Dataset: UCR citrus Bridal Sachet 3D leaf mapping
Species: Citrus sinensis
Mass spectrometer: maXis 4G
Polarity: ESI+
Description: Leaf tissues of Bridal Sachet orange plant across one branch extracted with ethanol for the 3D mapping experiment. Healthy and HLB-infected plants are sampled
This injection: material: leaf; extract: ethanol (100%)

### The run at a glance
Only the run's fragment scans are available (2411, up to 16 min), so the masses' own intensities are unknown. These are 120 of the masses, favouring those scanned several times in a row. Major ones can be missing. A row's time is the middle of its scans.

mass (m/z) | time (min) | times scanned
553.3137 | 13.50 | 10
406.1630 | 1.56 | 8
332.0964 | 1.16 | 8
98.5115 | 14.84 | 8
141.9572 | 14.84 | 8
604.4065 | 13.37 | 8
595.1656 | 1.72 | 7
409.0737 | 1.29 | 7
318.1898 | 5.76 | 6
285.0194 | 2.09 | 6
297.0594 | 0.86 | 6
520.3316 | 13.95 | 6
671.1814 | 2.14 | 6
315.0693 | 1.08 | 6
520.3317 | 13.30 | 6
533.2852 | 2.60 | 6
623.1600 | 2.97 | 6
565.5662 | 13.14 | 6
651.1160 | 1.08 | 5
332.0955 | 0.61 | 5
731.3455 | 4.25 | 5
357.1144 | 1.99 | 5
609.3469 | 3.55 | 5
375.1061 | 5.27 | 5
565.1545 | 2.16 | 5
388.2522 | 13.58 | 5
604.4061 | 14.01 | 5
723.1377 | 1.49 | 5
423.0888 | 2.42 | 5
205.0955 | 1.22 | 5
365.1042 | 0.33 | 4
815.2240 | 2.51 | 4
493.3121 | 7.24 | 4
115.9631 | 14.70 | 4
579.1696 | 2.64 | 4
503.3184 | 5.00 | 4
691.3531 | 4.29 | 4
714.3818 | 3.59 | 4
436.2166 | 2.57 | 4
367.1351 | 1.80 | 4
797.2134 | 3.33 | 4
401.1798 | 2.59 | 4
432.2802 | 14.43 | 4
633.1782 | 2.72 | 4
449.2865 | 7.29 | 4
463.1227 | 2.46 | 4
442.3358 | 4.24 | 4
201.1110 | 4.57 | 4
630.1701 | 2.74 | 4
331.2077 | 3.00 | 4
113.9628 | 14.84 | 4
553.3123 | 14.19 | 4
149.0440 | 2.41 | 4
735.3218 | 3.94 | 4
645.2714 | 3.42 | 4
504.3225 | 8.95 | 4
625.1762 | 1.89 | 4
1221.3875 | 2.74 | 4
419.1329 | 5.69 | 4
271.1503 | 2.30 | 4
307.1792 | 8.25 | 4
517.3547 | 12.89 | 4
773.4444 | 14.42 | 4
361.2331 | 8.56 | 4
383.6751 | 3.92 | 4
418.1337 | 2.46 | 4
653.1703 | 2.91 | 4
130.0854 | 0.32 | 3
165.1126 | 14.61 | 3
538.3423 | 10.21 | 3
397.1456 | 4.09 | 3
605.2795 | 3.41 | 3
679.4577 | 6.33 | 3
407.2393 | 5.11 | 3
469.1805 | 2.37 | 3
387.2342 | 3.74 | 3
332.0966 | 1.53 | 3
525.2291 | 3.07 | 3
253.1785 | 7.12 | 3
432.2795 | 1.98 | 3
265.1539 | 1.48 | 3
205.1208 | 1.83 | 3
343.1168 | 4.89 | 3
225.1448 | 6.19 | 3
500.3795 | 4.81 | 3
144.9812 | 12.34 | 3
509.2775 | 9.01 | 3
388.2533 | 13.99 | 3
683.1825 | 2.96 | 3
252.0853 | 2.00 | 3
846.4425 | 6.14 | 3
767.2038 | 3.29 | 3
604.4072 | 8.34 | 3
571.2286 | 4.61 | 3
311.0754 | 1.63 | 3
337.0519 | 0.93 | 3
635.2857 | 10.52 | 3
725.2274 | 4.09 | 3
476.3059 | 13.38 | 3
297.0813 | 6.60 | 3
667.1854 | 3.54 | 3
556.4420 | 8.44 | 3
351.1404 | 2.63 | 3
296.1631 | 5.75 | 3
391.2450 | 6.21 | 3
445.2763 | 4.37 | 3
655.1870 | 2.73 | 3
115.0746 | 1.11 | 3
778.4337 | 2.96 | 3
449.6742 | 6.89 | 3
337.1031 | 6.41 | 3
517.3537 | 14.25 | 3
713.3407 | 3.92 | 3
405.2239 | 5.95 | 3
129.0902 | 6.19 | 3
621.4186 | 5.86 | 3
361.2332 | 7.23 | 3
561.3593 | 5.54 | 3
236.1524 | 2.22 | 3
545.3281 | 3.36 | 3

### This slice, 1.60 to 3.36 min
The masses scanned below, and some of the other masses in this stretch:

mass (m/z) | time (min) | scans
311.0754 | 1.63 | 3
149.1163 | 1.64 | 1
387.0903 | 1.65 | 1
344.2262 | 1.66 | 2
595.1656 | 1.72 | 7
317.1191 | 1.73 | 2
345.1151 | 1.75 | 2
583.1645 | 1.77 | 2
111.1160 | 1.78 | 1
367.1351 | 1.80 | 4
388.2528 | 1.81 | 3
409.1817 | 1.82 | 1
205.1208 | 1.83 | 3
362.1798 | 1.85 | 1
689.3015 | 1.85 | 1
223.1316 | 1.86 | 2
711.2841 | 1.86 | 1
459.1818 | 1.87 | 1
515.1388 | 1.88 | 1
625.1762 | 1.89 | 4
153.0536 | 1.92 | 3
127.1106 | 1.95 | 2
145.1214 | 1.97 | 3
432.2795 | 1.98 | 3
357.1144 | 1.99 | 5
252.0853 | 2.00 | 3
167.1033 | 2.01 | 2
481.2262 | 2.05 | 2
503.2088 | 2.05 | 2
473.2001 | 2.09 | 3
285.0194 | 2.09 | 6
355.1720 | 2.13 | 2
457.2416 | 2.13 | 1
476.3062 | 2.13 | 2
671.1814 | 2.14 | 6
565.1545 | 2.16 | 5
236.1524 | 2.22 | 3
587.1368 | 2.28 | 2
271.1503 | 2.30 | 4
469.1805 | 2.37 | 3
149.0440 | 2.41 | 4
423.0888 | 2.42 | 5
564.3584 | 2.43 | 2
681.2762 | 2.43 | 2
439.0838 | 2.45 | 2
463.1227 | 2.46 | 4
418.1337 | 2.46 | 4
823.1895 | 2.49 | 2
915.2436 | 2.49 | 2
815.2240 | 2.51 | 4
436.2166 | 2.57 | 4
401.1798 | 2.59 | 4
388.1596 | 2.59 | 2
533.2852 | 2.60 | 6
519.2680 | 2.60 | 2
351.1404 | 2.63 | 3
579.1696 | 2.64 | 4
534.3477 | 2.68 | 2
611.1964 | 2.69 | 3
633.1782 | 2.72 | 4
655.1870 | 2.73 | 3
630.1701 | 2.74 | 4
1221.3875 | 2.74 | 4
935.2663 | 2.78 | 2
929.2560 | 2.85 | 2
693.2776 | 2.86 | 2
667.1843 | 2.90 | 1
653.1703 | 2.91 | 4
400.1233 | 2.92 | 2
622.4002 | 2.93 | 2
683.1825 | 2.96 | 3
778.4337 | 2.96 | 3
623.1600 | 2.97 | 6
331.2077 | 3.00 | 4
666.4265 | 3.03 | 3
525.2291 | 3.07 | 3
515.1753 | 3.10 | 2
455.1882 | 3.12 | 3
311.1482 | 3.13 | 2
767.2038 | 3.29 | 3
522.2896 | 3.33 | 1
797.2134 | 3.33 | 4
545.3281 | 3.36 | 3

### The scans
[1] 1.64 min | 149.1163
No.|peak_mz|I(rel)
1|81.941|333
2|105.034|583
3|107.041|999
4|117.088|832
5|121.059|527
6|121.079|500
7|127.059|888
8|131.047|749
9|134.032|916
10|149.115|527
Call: Best ion formula, uncertain: C7H17O3+. This scan alone may not settle the call.

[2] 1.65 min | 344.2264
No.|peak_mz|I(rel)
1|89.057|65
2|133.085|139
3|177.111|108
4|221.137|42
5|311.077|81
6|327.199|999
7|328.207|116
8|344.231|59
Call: [M+NH4]+ of C14H30O8, probably heptaethylene glycol, OCCOCCOCCOCCOCCOCCOCCO. (p = 0.89). Likely class: Organooxygen compounds. This scan alone may not settle the call.
Candidates for C14H30O8 [M+NH4]+, with the chance of each: heptaethylene glycol, OCCOCCOCCOCCOCCOCCOCCO, p=89%; not listed, p=11%
Peaks: m/z 133.085 C6H13O3+ from *CCOCCOCCO; m/z 177.111 C8H17O4+ from *CCOCCOCCOCCO; m/z 327.199 C14H31O8+ loss of NH3

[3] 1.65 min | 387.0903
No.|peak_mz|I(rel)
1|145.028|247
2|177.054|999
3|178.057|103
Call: [M+H]+ of C16H18O11; best candidate, uncertain: O-Feruloylgalactaric acid, COc1cc(C=CC(=O)OC(C(=O)O)C(O)C(O)C(O)C(=O)O)ccc1O. (p = 0.50).
Candidates for C16H18O11 [M+H]+, with the chance of each: O-Feruloylgalactaric acid, COc1cc(C=CC(=O)OC(C(=O)O)C(O)C(O)C(O)C(=O)O)ccc1O, p=50%; not listed, p=50%
Peaks: m/z 145.028 C9H5O2+; m/z 177.054 C10H9O3+

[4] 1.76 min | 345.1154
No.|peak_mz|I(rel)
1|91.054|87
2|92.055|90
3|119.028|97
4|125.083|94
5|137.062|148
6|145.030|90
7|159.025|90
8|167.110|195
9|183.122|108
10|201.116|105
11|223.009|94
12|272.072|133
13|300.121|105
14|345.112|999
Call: Best ion formula, uncertain: C13H22NaO9+. This ion alone may not settle the call.

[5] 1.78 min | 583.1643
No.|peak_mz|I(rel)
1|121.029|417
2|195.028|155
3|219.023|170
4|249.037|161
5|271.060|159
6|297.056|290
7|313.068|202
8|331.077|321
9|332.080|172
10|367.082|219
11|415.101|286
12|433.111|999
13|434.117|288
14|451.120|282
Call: Best ion formula, uncertain: C26H31O15+. (p = 0.89).
Peaks: m/z 195.028 C9H7O5+; m/z 249.037 C12H9O6+; m/z 271.060 C15H11O5+; m/z 297.056 C13H13O8+; m/z 313.068 C17H13O6+; m/z 331.077 C17H15O7+; m/z 415.101 C21H19O9+; m/z 433.111 C21H21O10+; m/z 451.120 C21H23O11+

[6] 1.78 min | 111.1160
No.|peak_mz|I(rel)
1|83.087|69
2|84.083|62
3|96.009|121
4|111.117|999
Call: Best ion formula, uncertain: C8H15+. This scan alone may not settle the call.

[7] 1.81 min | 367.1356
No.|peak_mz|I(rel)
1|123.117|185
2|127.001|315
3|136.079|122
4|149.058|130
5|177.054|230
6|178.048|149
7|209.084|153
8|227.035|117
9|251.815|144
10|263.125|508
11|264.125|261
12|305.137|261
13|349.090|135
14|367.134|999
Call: Best ion formula, uncertain: C16H24NaO8+. This scan alone may not settle the call.

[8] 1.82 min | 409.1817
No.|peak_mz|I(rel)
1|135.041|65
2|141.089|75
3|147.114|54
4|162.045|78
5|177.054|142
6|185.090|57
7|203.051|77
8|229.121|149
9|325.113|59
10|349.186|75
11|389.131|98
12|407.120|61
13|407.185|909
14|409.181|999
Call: Best ion formula, uncertain: C16H34KO9+. This ion alone may not settle the call.

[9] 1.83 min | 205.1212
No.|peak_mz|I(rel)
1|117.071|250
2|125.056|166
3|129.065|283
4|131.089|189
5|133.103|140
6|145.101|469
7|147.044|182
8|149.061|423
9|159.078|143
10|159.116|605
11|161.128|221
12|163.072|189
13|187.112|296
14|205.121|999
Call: The ion is C13H17O2+. This scan alone may not settle the call.

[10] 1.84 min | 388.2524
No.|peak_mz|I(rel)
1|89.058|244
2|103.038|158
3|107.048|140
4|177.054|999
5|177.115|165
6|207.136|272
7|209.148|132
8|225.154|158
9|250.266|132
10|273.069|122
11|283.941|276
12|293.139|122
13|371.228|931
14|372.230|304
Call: [M+NH4]+ of C16H34O9, probably Octaethylene glycol, OCCOCCOCCOCCOCCOCCOCCOCCO. (p = 0.84). Likely class: Organooxygen compounds. This scan alone may not settle the call.
Candidates for C16H34O9 [M+NH4]+, with the chance of each: Octaethylene glycol, OCCOCCOCCOCCOCCOCCOCCOCCO, p=84%; not listed, p=16%
Peaks: m/z 89.058 C4H9O2+ from *CCOCCO; m/z 103.038 C4H7O3+; m/z 107.048 C7H7O+; m/z 177.054 C10H9O3+; m/z 177.115 C11H15NO+•; m/z 207.136 C13H19O2+; m/z 371.228 C16H35O9+ loss of NH3

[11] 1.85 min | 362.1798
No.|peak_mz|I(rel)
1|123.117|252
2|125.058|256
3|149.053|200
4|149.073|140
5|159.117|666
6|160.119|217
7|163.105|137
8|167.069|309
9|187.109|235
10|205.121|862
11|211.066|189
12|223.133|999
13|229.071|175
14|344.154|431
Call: Best ion formula, uncertain: C16H28NO8+. (p = 0.58).
Peaks: m/z 123.117 C9H15+; m/z 125.058 C7H9O2+; m/z 159.117 C12H15+; m/z 167.069 C9H11O3+; m/z 205.121 C13H17O2+; m/z 223.133 C13H19O3+; m/z 229.071 C10H13O6+

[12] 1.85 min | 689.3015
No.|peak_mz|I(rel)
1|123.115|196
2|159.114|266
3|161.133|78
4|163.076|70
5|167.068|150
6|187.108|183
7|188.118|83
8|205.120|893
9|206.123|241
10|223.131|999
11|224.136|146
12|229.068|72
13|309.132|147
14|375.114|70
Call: Best ion formula, uncertain: C32H49O16+. (p = 0.62).
Peaks: m/z 161.133 C12H17+; m/z 205.120 C13H17O2+; m/z 223.131 C13H19O3+; m/z 229.068 C10H13O6+; m/z 309.132 C16H21O6+

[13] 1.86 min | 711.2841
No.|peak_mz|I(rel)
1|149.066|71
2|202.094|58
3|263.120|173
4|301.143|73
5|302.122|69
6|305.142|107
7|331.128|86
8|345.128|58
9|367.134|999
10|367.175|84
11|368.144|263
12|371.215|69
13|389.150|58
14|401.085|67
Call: The ion is C32H48NaO16+. This scan alone may not settle the call. (p = 0.91).
Peaks: m/z 301.143 C18H21O4+; m/z 345.128 C17H22NaO6+; m/z 367.175 C19H27O7+; m/z 371.215 C21H32NaO4+

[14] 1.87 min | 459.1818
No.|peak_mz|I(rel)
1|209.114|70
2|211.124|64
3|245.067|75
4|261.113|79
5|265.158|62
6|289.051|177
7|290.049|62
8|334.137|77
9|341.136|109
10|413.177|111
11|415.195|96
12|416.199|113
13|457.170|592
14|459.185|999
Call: Mass differences fit CH2O2 to 413.177. No confident formula. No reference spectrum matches.

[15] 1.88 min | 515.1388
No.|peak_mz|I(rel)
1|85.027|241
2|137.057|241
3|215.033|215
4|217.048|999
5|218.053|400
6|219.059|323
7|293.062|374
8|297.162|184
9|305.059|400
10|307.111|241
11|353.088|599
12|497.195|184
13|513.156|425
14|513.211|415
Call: Best ion formula, uncertain: C22H27O14+. This scan alone may not settle the call. Much of the strong signal is not assigned to this ion.

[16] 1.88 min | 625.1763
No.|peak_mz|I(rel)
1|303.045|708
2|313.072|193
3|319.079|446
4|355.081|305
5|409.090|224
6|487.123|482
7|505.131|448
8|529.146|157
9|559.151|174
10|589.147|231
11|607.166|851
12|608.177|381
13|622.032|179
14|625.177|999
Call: The ion is C28H33O16+. This scan alone may not settle the call. (p = 0.96).
Peaks: m/z 319.079 C16H15O7+; m/z 355.081 C19H15O7+; m/z 505.131 C24H25O12+; m/z 607.166 C28H31O15+ loss of H2O; m/z 625.177 C28H33O16+ precursor

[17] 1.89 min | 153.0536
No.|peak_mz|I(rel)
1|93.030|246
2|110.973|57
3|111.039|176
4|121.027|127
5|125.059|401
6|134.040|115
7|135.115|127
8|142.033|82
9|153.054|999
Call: The ion is C8H9O3+. This scan alone may not settle the call.

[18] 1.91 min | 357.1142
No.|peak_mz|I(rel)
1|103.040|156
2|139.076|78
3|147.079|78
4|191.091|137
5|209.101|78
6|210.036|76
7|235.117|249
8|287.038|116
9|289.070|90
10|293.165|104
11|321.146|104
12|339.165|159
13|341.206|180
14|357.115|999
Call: Best ion formula, uncertain: C14H22NaO9+. This ion alone may not settle the call.

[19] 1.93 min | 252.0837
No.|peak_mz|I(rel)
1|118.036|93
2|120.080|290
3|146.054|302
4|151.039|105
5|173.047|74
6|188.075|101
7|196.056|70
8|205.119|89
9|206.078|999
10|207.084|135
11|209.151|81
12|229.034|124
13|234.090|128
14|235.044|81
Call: Best ion formula, uncertain: C12H14NO5+. This scan alone may not settle the call.

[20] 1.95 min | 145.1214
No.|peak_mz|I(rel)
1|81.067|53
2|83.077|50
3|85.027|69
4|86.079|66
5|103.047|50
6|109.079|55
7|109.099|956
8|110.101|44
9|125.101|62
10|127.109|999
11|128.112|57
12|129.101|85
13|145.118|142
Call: The ion is C8H17O2+. This scan alone may not settle the call.

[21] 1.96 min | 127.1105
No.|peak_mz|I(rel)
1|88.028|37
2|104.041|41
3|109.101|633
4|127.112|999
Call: Likely formula C8H14O ([M+H]+, ion C8H15O+). (p = 0.74).
Peaks: m/z 109.101 C8H13+ loss of H2O; m/z 127.112 C8H15O+ precursor

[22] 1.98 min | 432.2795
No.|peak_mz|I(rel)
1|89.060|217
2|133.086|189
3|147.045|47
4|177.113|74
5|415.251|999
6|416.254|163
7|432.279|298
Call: [M+NH4]+ of C18H38O10, probably Nonaethylene glycol, OCCOCCOCCOCCOCCOCCOCCOCCOCCO. (p = 0.83). Likely class: Organooxygen compounds.
Candidates for C18H38O10 [M+NH4]+, with the chance of each: Nonaethylene glycol, OCCOCCOCCOCCOCCOCCOCCOCCOCCO, p=83%; not listed, p=17%
Peaks: m/z 89.060 C4H9O2+ from *CCOCCO; m/z 133.086 C6H13O3+ from *CCOCCOCCO; m/z 415.251 C18H39O10+ loss of NH3; m/z 432.279 C18H42NO10+ precursor

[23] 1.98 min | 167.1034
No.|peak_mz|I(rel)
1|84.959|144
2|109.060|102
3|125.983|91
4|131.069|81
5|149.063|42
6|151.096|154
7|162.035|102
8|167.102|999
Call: Best ion formula, uncertain: C6H11N6+. This scan alone may not settle the call.

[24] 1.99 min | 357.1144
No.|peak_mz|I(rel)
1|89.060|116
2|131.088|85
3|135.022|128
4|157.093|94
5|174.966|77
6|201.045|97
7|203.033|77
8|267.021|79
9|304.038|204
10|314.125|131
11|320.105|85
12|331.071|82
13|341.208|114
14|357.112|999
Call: The ion is C14H22NaO9+. This ion alone may not settle the call.

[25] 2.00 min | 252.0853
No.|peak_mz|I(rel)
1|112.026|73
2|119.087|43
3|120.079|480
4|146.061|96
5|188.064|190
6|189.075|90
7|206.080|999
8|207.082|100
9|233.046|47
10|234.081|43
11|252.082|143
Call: Likely formula C12H13NO5 ([M+H]+, ion C12H14NO5+). This scan alone may not settle the call. (p = 0.85).
Candidates for C12H13NO5 [M+H]+, with the chance of each: n-carboxyacetyl-d-phenylalanine, O=C(O)CC(=O)NC(Cc1ccccc1)C(=O)O, p=28%; 2-[(2-methoxy-2-oxoacetyl)amino]-3-phenylpropanoic acid, COC(=O)C(=O)NC(Cc1ccccc1)C(=O)O (in silico), p=4%; not listed, p=68%
Peaks: m/z 120.079 C8H10N+; m/z 206.080 C11H12NO3+ loss of CH2O2; m/z 252.082 C12H14NO5+ precursor

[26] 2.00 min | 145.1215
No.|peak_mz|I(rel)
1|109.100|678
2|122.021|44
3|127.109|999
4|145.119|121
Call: The ion is C8H17O2+. This scan alone may not settle the call.

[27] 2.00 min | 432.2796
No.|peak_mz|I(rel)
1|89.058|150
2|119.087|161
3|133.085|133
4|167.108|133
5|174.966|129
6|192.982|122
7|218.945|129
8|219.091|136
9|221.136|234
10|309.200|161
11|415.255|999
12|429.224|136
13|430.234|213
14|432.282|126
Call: Best ion formula, uncertain: C18H42NO10+. This scan alone may not settle the call.

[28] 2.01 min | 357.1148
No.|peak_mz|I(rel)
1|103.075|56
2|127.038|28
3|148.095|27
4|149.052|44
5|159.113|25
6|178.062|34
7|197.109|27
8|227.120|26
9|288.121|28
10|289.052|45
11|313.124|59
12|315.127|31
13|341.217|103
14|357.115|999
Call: The ion is C14H22NaO9+. This ion alone may not settle the call.

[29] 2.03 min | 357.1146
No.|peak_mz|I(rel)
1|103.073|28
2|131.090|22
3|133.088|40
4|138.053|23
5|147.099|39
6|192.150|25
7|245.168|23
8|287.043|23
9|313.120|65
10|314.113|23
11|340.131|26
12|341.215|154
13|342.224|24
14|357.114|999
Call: Best ion formula, uncertain: C14H22NaO9+. This ion alone may not settle the call.

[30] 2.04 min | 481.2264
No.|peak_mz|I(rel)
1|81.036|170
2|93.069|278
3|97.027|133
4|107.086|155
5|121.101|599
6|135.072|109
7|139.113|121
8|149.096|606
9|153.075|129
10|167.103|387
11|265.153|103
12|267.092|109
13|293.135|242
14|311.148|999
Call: The ion is C21H37O12+. This scan alone may not settle the call.

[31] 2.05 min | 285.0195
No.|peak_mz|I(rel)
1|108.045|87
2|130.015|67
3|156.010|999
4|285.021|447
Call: [M+H]+ of C10H9ClN4O2S; best candidate, uncertain: Sulfachloropyridazine, Nc1ccc(S(=O)(=O)Nc2ccc(Cl)nn2)cc1. (p = 0.61).
Candidates for C10H9ClN4O2S [M+H]+, with the chance of each: Sulfachloropyridazine, Nc1ccc(S(=O)(=O)Nc2ccc(Cl)nn2)cc1, p=61%; not listed, p=39%
Peaks: m/z 108.045 C6H6NO+; m/z 130.015 C4H5ClN3+; m/z 156.010 C6H6NO2S+; m/z 285.021 C10H10ClN4O2S+ precursor

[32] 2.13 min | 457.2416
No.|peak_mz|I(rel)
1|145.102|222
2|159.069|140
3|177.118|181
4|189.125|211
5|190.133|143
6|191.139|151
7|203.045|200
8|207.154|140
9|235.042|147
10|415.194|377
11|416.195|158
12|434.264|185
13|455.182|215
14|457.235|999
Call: Mass differences fit C3H6 to 415.194. No confident formula. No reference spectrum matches.

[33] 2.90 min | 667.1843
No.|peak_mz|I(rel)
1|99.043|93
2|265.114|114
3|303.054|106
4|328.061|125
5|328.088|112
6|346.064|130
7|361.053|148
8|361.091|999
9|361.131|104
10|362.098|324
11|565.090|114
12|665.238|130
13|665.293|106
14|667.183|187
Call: Likely formula C30H34O17 ([M+H]+, ion C30H35O17+). (p = 0.84).
Candidates for C30H34O17 [M+H]+, with the chance of each: COc1cc(-c2cc(=O)c3c(O)c(OC)c(OC(=O)CC(C)(O)CC(=O)O)c(OC)c3o2)ccc1OC1OC(CO)C(O)C(O)C1O, p=7%; Sudachiin B, COc1cc(-c2cc(=O)c3c(O)c(OC)c(O)c(OC)c3o2)ccc1OC1OC(COC(=O)CC(C)(O)COC=O)C(O)C(O)C1O, p=7%; COc1cc(-c2cc(=O)c3c(O)c(OC)c(OC4OC(COC(=O)CC(C)(O)CC(=O)O)C(O)C(O)C4O)c(OC)c3o2)ccc1O, p=6%; Sudachiin C, COc1cc(-c2cc(=O)c3c(O)c(OC)c(OC4OC(COC(=O)CC(C)(O)COC=O)C(O)C(O)C4O)c(OC)c3o2)ccc1O, p=5%; not listed, p=75%
Peaks: m/z 99.043 C5H7O2+; m/z 303.054 C8H15O12+; m/z 346.064 C17H14O8+•; m/z 361.053 C17H13O9+; m/z 361.091 C18H17O8+; m/z 361.131 C12H25O12+; m/z 362.098 C18H18O8+•; m/z 667.183 C30H35O17+ precursor

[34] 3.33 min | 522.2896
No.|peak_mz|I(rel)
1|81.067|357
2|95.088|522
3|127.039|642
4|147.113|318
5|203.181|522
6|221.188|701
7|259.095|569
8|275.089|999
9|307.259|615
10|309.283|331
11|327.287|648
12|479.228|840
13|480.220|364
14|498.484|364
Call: Best ion formula, uncertain: C24H44NO11+.

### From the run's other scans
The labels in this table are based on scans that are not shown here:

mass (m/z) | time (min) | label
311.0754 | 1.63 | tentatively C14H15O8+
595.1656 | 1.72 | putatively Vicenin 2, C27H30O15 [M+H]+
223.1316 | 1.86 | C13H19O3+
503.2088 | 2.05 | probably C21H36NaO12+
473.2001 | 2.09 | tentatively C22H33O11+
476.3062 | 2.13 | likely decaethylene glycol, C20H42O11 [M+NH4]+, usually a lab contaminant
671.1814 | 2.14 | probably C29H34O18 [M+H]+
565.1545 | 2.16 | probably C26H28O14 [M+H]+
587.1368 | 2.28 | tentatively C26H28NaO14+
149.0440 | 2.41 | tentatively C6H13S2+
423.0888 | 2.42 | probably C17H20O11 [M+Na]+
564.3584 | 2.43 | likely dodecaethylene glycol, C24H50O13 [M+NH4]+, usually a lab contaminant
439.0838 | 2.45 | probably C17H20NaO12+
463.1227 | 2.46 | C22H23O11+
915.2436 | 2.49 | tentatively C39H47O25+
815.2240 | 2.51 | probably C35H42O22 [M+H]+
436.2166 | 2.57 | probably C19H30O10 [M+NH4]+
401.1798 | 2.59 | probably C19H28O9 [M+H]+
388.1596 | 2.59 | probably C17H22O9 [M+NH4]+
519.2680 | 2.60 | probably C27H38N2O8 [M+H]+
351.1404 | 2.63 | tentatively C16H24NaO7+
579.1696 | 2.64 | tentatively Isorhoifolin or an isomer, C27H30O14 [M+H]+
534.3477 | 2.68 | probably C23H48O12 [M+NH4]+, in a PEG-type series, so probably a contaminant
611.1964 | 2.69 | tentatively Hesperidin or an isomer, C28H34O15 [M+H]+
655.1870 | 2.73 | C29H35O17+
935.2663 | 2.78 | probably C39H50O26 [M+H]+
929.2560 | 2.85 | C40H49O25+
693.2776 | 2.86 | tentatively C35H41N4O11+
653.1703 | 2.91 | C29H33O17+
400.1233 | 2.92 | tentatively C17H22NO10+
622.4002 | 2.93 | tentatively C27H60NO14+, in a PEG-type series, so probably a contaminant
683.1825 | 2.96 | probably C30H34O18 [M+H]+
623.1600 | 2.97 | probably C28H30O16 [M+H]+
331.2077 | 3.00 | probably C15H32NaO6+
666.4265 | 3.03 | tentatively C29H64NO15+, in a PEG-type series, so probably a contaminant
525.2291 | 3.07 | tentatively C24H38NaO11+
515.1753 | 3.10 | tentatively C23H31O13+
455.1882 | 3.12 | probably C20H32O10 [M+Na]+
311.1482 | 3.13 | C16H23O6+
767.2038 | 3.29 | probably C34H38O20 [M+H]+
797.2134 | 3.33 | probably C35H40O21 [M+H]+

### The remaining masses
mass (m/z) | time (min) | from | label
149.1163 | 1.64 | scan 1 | tentatively C7H17O3+
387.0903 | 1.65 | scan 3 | tentatively O-Feruloylgalactaric acid, C16H18O11 [M+H]+
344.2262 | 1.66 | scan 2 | likely heptaethylene glycol, C14H30O8 [M+NH4]+, usually a lab contaminant
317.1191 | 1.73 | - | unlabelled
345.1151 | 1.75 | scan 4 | tentatively C13H22NaO9+
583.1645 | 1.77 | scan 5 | tentatively C26H31O15+
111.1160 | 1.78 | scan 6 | tentatively C8H15+
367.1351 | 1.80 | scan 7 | tentatively C16H24NaO8+
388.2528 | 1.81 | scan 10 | likely Octaethylene glycol, C16H34O9 [M+NH4]+, usually a lab contaminant
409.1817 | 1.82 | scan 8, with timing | probably [M+K]+ of the molecule that gives 388.2528 (likely Octaethylene glycol), usually a lab contaminant
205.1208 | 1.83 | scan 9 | probably C13H17O2+
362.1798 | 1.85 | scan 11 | tentatively C16H28NO8+
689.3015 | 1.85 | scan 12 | tentatively C32H49O16+
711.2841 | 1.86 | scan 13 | probably C32H48NaO16+
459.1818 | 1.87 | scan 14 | unlabelled
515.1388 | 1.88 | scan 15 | tentatively C22H27O14+ (the spectrum may be mixed)
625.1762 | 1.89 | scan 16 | probably C28H33O16+
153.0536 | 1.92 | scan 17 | probably C8H9O3+
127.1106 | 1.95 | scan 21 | probably C8H14O [M+H]+
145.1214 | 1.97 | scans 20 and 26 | probably C8H17O2+
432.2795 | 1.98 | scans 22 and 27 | likely Nonaethylene glycol, C18H38O10 [M+NH4]+, usually a lab contaminant
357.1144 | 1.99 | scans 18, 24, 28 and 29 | tentatively C14H22NaO9+
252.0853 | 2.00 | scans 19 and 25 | probably C12H13NO5 [M+H]+
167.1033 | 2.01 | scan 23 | tentatively C6H11N6+
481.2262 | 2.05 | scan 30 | probably C21H37O12+
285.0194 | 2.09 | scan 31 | tentatively Sulfachloropyridazine, C10H9ClN4O2S [M+H]+, often an added standard
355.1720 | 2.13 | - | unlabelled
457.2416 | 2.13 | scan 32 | unlabelled
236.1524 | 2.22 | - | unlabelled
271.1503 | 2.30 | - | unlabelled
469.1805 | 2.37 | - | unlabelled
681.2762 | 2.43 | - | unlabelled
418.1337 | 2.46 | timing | probably [M+NH4]+ of the molecule that gives 423.0888 (C17H20O11)
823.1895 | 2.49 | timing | probably [2M+Na]+ of the molecule that gives 423.0888 (C17H20O11)
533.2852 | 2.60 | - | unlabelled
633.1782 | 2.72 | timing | probably [M+Na]+ of the molecule that gives 611.1964 (tentatively Hesperidin or an isomer)
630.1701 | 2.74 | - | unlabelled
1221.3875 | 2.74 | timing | probably [2M+H]+ of the molecule that gives 611.1964 (tentatively Hesperidin or an isomer)
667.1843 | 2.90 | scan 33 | probably C30H34O17 [M+H]+
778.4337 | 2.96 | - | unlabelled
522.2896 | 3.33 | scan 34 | tentatively C24H44NO11+
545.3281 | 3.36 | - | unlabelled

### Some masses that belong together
- At 1.81 min, 2 masses probably come from one molecule, likely Octaethylene glycol (C16H34O9), usually a lab contaminant: 388.2528 [M+NH4]+ and 409.1817 [M+K]+.
- At 2.42 min, 3 masses probably come from one molecule, C17H20O11: 423.0888 [M+Na]+, 418.1337 [M+NH4]+ and 823.1895 [2M+Na]+.
- At 2.69 min, 3 masses probably come from one molecule, tentatively Hesperidin or an isomer (C28H34O15): 611.1964 [M+H]+, 633.1782 [M+Na]+ and 1221.3875 [2M+H]+.